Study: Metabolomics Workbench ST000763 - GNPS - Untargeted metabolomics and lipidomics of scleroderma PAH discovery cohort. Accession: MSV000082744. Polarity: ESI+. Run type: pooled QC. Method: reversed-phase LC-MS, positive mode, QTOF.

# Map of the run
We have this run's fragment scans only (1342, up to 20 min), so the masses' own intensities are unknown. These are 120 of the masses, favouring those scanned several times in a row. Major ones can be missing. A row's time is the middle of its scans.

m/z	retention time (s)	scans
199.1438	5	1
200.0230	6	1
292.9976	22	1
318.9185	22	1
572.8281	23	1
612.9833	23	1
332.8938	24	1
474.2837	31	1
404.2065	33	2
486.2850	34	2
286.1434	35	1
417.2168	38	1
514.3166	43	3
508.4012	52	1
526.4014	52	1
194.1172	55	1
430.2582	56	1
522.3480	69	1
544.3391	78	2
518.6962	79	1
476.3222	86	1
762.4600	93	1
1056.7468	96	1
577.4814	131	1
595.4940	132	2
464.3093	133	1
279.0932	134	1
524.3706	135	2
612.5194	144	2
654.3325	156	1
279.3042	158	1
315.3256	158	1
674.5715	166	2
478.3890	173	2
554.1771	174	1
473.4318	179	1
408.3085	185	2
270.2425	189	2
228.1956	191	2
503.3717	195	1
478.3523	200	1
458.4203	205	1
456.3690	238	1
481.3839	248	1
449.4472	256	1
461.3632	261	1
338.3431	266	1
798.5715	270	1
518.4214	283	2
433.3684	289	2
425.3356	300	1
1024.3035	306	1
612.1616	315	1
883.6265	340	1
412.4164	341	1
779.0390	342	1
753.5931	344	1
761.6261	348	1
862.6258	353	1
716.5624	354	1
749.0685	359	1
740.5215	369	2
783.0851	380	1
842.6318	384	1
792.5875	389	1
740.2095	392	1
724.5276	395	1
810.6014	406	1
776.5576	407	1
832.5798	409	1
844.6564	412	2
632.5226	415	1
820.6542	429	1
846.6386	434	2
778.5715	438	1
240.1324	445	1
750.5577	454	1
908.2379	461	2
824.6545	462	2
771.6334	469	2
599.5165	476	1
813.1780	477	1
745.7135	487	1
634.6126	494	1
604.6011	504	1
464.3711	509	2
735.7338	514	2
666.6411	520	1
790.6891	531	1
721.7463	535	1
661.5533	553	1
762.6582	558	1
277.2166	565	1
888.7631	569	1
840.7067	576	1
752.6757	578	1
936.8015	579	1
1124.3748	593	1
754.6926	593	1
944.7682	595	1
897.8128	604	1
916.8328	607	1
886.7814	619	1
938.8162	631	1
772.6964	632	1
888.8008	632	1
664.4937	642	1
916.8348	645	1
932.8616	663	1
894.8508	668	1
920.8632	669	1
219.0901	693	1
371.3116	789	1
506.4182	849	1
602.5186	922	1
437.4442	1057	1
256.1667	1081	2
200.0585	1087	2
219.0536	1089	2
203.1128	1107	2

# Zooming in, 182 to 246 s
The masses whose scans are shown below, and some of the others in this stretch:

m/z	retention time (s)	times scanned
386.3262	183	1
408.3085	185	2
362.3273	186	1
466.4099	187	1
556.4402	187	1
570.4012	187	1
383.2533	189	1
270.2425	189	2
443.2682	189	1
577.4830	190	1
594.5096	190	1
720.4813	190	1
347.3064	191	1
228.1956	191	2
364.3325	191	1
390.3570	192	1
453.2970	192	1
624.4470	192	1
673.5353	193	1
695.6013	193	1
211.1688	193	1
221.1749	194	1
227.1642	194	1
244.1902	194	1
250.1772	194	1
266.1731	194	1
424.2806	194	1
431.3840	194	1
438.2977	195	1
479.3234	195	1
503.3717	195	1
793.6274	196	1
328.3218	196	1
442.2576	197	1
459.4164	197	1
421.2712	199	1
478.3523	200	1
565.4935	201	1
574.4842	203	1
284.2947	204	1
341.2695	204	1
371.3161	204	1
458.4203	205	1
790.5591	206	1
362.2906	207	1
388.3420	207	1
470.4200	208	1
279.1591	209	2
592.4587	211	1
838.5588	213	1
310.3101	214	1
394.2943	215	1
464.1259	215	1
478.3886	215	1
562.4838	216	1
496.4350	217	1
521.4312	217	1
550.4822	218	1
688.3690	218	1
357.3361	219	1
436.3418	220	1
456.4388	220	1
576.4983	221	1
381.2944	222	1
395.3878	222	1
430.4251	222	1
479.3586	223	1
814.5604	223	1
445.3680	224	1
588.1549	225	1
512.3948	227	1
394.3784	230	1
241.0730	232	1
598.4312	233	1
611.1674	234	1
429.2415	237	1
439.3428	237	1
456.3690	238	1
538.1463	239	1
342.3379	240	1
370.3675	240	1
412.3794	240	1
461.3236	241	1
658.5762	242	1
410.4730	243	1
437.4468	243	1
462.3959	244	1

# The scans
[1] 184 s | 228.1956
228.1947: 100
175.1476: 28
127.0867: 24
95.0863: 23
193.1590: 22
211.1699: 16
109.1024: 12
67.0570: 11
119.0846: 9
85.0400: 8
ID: The ion is C13H26NO2+. Likely class: Fatty Acyls.
Annotated peaks: m/z 95.0863 C7H11+; m/z 119.0846 C9H11+; m/z 175.1476 C13H19+; m/z 193.1590 C13H21O+; m/z 211.1699 C13H23O2+; m/z 228.1947 C13H26NO2+ precursor

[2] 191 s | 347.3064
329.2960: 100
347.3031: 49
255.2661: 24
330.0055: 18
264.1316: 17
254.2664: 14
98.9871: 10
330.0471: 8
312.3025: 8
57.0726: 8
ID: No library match. Ranked ion formulas (unconfirmed): C22H39N2O+ 0.43. Neutral losses: H2O to 329.2960.

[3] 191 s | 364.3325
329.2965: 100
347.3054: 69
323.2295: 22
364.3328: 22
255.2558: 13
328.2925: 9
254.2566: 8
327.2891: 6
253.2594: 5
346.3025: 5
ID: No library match. Ranked ion formulas (unconfirmed): C22H42N3O+ 0.95. The first would be C22H41N3O as [M+H]+. If C22H42N3O+: fragment formulas: 347.3054 C22H39N2O+, 329.2965 C22H37N2+. Neutral losses: NH3 to 347.3054, H2O + NH3 to 329.2965.

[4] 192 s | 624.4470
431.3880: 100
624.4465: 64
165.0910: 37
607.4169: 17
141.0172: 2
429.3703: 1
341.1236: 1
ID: Ion C35H62NO8+, likely [M+NH4]+ of C35H58O8; structure open.
Annotated peaks: m/z 165.0910 C10H13O2+; m/z 431.3880 C29H51O2+; m/z 607.4169 C35H59O8+; m/z 624.4465 C35H62NO8+ precursor
Candidates for C35H58O8 [M+NH4]+, with the chance of each: 0.23 Cc1c(C)c2c(c(C)c1OC1OC(C(=O)O)C(O)C(O)C1O)CCC(C)(CCCC(C)CCCC(C)CCCC(C)C)O2 (in silico); 0.77 something else

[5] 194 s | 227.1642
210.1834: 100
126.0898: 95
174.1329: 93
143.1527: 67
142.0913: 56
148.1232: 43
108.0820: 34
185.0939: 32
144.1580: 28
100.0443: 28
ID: Ion formula probably C13H23O3+. This spectrum alone may not be enough to confirm it. Some main peaks are unassigned, so the spectrum may be mixed.

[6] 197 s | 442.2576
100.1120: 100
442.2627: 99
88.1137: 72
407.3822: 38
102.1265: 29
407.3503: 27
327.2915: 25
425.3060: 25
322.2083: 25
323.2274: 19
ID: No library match. Formula: undetermined. By mass alone: 100.1120 C6H14N+.

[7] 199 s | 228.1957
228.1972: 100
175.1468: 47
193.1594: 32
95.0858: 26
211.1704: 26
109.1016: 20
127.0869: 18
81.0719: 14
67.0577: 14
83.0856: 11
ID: The ion is C13H26NO2+.

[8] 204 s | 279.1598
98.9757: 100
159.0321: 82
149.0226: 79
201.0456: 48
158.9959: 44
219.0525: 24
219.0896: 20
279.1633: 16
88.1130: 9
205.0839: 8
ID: Ion formula probably C16H23O4+. Possibly formed in the source. Some main peaks are unassigned, so the spectrum may be mixed.

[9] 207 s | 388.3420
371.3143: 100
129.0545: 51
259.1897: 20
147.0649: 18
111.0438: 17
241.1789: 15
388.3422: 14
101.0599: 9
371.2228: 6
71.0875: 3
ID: The ion is C22H46NO4+. Likely class: Fatty Acyls.
Annotated peaks: m/z 101.0599 C5H9O2+; m/z 111.0438 C6H7O2+; m/z 129.0545 C6H9O3+; m/z 147.0649 C6H11O4+; m/z 259.1897 C14H27O4+; m/z 371.3143 C22H43O4+; m/z 388.3422 C22H46NO4+ precursor

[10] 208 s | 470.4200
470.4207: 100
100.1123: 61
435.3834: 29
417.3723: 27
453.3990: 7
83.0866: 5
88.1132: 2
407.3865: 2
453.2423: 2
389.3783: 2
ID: The ion is C28H56NO4+.
Annotated peaks: m/z 417.3723 C28H49O2+; m/z 435.3834 C28H51O3+; m/z 470.4207 C28H56NO4+ precursor

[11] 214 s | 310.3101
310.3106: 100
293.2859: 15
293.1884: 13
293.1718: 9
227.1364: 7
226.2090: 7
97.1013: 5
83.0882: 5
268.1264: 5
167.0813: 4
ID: Ion formula probably C20H40NO+.

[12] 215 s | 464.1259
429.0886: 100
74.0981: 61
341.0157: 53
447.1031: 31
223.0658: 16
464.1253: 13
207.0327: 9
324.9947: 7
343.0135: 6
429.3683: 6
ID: Reads as siloxane background ion.

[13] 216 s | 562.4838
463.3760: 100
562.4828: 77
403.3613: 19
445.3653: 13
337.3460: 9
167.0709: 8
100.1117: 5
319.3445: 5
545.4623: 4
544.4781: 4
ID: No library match. Ranked ion formulas (unconfirmed): C35H64NO4+ 0.63. If C35H64NO4+: fragment formulas: 463.3760 C29H51O4+, 445.3653 C29H49O3+, 337.3460 C23H45O+, 167.0709 C9H11O3+.

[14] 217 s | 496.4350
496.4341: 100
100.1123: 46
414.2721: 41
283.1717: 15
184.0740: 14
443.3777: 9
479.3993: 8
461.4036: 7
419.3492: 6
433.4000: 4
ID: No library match. Formula: undetermined. By mass alone: 100.1123 C6H14N+.

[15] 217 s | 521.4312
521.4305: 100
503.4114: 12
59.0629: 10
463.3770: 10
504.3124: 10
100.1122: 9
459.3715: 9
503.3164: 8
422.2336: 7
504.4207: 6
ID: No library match. Formula: undetermined. By mass alone: 100.1122 C6H14N+.

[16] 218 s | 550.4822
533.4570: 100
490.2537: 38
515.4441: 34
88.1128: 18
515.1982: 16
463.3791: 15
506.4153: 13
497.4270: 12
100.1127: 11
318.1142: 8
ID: Ion C34H64NO4+, likely [M+NH4]+ of C34H60O4; structure open. Likely class: Fatty Acyls. This scan alone may not settle the call.
Annotated peaks: m/z 463.3791 C29H51O4+; m/z 515.4441 C34H59O3+; m/z 533.4570 C34H61O4+

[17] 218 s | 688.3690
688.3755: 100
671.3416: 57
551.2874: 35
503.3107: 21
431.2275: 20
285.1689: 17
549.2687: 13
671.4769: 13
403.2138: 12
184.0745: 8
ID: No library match. Ranked ion formulas (unconfirmed): C37H54NO11+ 0.43. Neutral losses: NH3 to 671.3416.

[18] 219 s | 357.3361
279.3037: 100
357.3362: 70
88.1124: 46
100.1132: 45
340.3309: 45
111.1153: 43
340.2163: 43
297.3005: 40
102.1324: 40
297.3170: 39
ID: Ion formula probably C22H45O3+.

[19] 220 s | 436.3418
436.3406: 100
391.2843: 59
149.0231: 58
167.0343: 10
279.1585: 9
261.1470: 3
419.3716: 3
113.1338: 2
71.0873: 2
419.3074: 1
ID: Ion C26H46NO4+, likely [M+NH4]+ of C26H42O4; structure open. Likely class: Benzene and substituted derivatives.
Annotated peaks: m/z 149.0231 C8H5O3+; m/z 167.0343 C8H7O4+; m/z 279.1585 C16H23O4+; m/z 391.2843 C24H39O4+; m/z 436.3406 C26H46NO4+ precursor

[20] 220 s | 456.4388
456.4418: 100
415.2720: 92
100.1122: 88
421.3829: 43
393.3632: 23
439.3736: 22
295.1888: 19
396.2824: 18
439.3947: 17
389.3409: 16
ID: Ion formula probably C28H58NO3+. This scan alone may not settle the call.

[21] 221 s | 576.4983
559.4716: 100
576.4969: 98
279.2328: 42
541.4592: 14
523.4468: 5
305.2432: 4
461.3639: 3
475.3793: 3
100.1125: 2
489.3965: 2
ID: Ion C36H66NO4+, likely [M+NH4]+ of C36H62O4; structure open.
Annotated peaks: m/z 279.2328 C18H31O2+; m/z 541.4592 C36H61O3+; m/z 559.4716 C36H63O4+; m/z 576.4969 C36H66NO4+ precursor

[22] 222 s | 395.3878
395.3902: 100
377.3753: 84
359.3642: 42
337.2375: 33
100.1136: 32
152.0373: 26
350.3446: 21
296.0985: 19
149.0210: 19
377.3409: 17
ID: Ion formula probably C26H51O2+.

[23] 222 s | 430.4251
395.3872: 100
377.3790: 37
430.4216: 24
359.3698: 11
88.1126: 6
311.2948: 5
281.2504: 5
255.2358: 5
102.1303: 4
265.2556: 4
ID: Ion formula probably C26H56NO3+. This scan alone may not settle the call.
Annotated peaks: m/z 88.1126 C5H14N+; m/z 377.3790 C26H49O+; m/z 395.3872 C26H51O2+; m/z 430.4216 C26H56NO3+ precursor

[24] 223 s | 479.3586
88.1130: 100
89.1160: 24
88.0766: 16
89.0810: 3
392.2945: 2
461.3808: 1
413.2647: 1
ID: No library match. Formula: undetermined. By mass alone: 88.1130 C5H14N+, 88.0766 C4H10NO+.

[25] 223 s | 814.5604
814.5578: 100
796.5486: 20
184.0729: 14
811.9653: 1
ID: Ion C44H81NO10P+, likely [M+H]+ of C44H80NO10P; structure open.
Annotated peaks: m/z 184.0729 C5H15NO4P+; m/z 796.5486 C44H79NO9P+; m/z 814.5578 C44H81NO10P+ precursor

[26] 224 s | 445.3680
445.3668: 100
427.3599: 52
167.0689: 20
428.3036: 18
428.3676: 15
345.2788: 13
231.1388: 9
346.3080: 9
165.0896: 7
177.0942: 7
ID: Ion formula probably C29H49O3+. This scan alone may not settle the call.

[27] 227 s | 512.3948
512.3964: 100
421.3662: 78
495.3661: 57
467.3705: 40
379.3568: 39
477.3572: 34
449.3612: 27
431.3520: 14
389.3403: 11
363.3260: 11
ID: Ion C29H54NO6+, likely [M+NH4]+ of C29H50O6; structure open.
Annotated peaks: m/z 363.3260 C24H43O2+; m/z 379.3568 C25H47O2+; m/z 389.3403 C26H45O2+; m/z 421.3662 C27H49O3+; m/z 431.3520 C28H47O3+; m/z 449.3612 C28H49O4+; m/z 467.3705 C28H51O5+; m/z 477.3572 C29H49O5+; m/z 495.3661 C29H51O6+; m/z 512.3964 C29H54NO6+ precursor

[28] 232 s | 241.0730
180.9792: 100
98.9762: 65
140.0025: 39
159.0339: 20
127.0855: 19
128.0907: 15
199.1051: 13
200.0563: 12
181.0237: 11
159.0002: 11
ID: Reads as metal adduct ion.

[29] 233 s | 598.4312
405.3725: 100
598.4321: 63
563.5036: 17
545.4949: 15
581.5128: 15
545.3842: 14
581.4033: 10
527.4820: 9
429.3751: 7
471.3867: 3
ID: Ion C33H60NO8+, likely [M+NH4]+ of C33H56O8; structure open.
Annotated peaks: m/z 405.3725 C27H49O2+; m/z 429.3751 C29H49O2+; m/z 545.3842 C33H53O6+; m/z 581.4033 C33H57O8+; m/z 598.4321 C33H60NO8+ precursor
Candidates for C33H56O8 [M+NH4]+, with the chance of each: 0.21 CCCCCCCCCCCCCCCCCCCCCc1cc(O)cc(OC2OC(C(=O)O)C(O)C(O)C2O)c1 (in silico); 0.79 something else

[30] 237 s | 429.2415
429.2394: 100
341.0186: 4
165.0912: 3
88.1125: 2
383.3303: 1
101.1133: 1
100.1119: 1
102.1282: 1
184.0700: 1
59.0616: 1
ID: Reads as siloxane background ion. This scan alone may not settle the call.

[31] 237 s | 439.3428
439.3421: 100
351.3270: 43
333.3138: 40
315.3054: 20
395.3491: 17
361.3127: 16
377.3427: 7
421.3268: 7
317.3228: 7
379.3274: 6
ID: Ion formula probably C26H47O5+. This scan alone may not settle the call.
Annotated peaks: m/z 315.3054 C23H39+; m/z 333.3138 C23H41O+; m/z 351.3270 C23H43O2+; m/z 377.3427 C25H45O2+; m/z 439.3421 C26H47O5+ precursor
Candidates for C26H46O5 [M+H]+, with the chance of each: 0.35 CCCCCCCCCCCCCCCCCC=C1CC(CO)(COC(C)=O)OC1=O; 0.65 something else

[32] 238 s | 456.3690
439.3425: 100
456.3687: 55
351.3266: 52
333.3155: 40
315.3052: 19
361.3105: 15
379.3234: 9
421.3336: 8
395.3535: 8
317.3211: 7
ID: Ion C26H50NO5+, likely [M+NH4]+ of C26H46O5; structure open.
Annotated peaks: m/z 315.3052 C23H39+; m/z 317.3211 C23H41+; m/z 333.3155 C23H41O+; m/z 351.3266 C23H43O2+; m/z 361.3105 C24H41O2+; m/z 395.3535 C25H47O3+; m/z 421.3336 C26H45O4+; m/z 439.3425 C26H47O5+; m/z 456.3687 C26H50NO5+ precursor
Candidates for C26H46O5 [M+NH4]+, with the chance of each: 0.46 CCCCCCCCCCCCCCCCCC=C1CC(CO)(COC(C)=O)OC1=O; 0.54 something else

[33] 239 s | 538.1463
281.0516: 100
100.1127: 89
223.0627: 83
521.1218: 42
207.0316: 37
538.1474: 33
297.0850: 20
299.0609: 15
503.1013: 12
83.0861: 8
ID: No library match. Formula: undetermined. Neutral losses: NH3 to 521.1218. By mass alone: 100.1127 C6H14N+, 83.0861 C6H11+.

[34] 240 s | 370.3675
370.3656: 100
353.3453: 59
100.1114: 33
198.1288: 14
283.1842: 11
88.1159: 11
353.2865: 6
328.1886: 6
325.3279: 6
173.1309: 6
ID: Ion formula probably C23H48NO2+. This scan alone may not settle the call.

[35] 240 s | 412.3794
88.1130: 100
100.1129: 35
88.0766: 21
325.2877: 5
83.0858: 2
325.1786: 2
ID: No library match. Ranked ion formulas (unconfirmed): C25H50NO3+ 0.69. The first would be C25H49NO3 as [M+H]+. If C25H50NO3+: peaks explained: 100.1129 C6H14N+, 88.1130 C5H14N+, 88.0766 C4H10NO+.

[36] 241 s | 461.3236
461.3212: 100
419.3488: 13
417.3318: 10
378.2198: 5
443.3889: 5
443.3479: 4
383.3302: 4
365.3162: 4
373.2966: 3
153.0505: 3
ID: Comes out with scan 32, and the two masses fit one molecule, C26H46O5, as [M+NH4]+ there and [M+Na]+ here. So this ion is probably C26H46NaO5+.

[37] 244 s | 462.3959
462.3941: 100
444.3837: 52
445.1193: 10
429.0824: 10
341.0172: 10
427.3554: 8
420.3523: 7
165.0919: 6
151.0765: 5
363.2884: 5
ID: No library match. Ranked ion formulas (unconfirmed): C29H52NO3+ 0.85. The first would be C29H51NO3 as [M+H]+. If C29H52NO3+: fragments: 444.3837 C29H50NO2+, 427.3554 C29H47O2+, 363.2884 C23H39O3+, 165.0919 C10H13O2+. Neutral losses: H2O to 444.3837.

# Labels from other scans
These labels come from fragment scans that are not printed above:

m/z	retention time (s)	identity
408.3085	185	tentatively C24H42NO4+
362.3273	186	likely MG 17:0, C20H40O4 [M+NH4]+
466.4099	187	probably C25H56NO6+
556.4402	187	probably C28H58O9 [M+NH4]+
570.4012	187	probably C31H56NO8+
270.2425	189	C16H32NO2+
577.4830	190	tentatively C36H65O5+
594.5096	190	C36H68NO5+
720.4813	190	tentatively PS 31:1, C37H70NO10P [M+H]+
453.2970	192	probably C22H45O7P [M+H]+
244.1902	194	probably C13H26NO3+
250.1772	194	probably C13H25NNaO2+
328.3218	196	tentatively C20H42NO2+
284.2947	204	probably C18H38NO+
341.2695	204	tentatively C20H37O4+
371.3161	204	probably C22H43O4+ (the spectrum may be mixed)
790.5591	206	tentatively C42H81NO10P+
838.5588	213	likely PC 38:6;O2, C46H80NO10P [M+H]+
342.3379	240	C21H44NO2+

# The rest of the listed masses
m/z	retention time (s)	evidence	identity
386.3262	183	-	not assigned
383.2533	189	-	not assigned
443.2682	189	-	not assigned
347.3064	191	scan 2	not assigned
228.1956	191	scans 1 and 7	C13H26NO2+
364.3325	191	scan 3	not assigned
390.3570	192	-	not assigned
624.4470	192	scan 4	probably C35H58O8 [M+NH4]+
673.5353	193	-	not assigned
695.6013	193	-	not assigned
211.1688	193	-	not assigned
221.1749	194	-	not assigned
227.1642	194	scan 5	tentatively C13H23O3+ (the spectrum may be mixed)
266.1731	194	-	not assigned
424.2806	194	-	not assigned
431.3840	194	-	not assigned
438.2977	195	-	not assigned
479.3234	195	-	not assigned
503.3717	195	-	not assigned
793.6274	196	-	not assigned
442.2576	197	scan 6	not assigned
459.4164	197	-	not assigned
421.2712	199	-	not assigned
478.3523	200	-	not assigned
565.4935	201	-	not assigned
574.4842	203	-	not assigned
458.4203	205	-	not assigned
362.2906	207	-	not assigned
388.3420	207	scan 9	C22H46NO4+
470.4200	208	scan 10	C28H56NO4+
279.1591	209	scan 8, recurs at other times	tentatively C16H23O4+ (the spectrum may be mixed) (perhaps background, or a peak's tail)
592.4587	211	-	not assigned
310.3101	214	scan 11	tentatively C20H40NO+
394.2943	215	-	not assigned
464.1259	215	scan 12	probably a siloxane background ion
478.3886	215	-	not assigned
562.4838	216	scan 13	not assigned
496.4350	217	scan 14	not assigned
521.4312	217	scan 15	not assigned
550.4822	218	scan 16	probably C34H60O4 [M+NH4]+
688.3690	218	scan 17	not assigned
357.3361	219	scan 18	tentatively C22H45O3+
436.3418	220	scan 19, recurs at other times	probably C26H42O4 [M+NH4]+ (perhaps background, or a peak's tail)
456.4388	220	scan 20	tentatively C28H58NO3+
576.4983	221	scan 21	probably C36H62O4 [M+NH4]+
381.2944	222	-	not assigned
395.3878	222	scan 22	tentatively C26H51O2+
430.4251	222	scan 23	tentatively C26H56NO3+
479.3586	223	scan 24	not assigned
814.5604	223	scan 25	probably C44H80NO10P [M+H]+
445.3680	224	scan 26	tentatively C29H49O3+
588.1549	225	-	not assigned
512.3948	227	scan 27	probably C29H50O6 [M+NH4]+
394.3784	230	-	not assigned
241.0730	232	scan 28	probably a metal adduct ion
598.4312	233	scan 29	probably C33H56O8 [M+NH4]+
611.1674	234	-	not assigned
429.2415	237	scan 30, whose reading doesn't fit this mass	not assigned
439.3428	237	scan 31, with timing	probably [M+H]+ of the molecule that gives 456.3690 (C26H46O5)
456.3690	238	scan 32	probably C26H46O5 [M+NH4]+
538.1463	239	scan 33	not assigned
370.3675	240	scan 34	tentatively C23H48NO2+
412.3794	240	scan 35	not assigned
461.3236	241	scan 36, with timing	probably [M+Na]+ of the molecule that gives 456.3690 (C26H46O5)
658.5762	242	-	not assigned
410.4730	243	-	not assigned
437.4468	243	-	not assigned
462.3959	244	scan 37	not assigned

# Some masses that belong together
- At 238 s, 3 masses probably come from one molecule, C26H46O5: 456.3690 [M+NH4]+, 439.3428 [M+H]+ and 461.3236 [M+Na]+.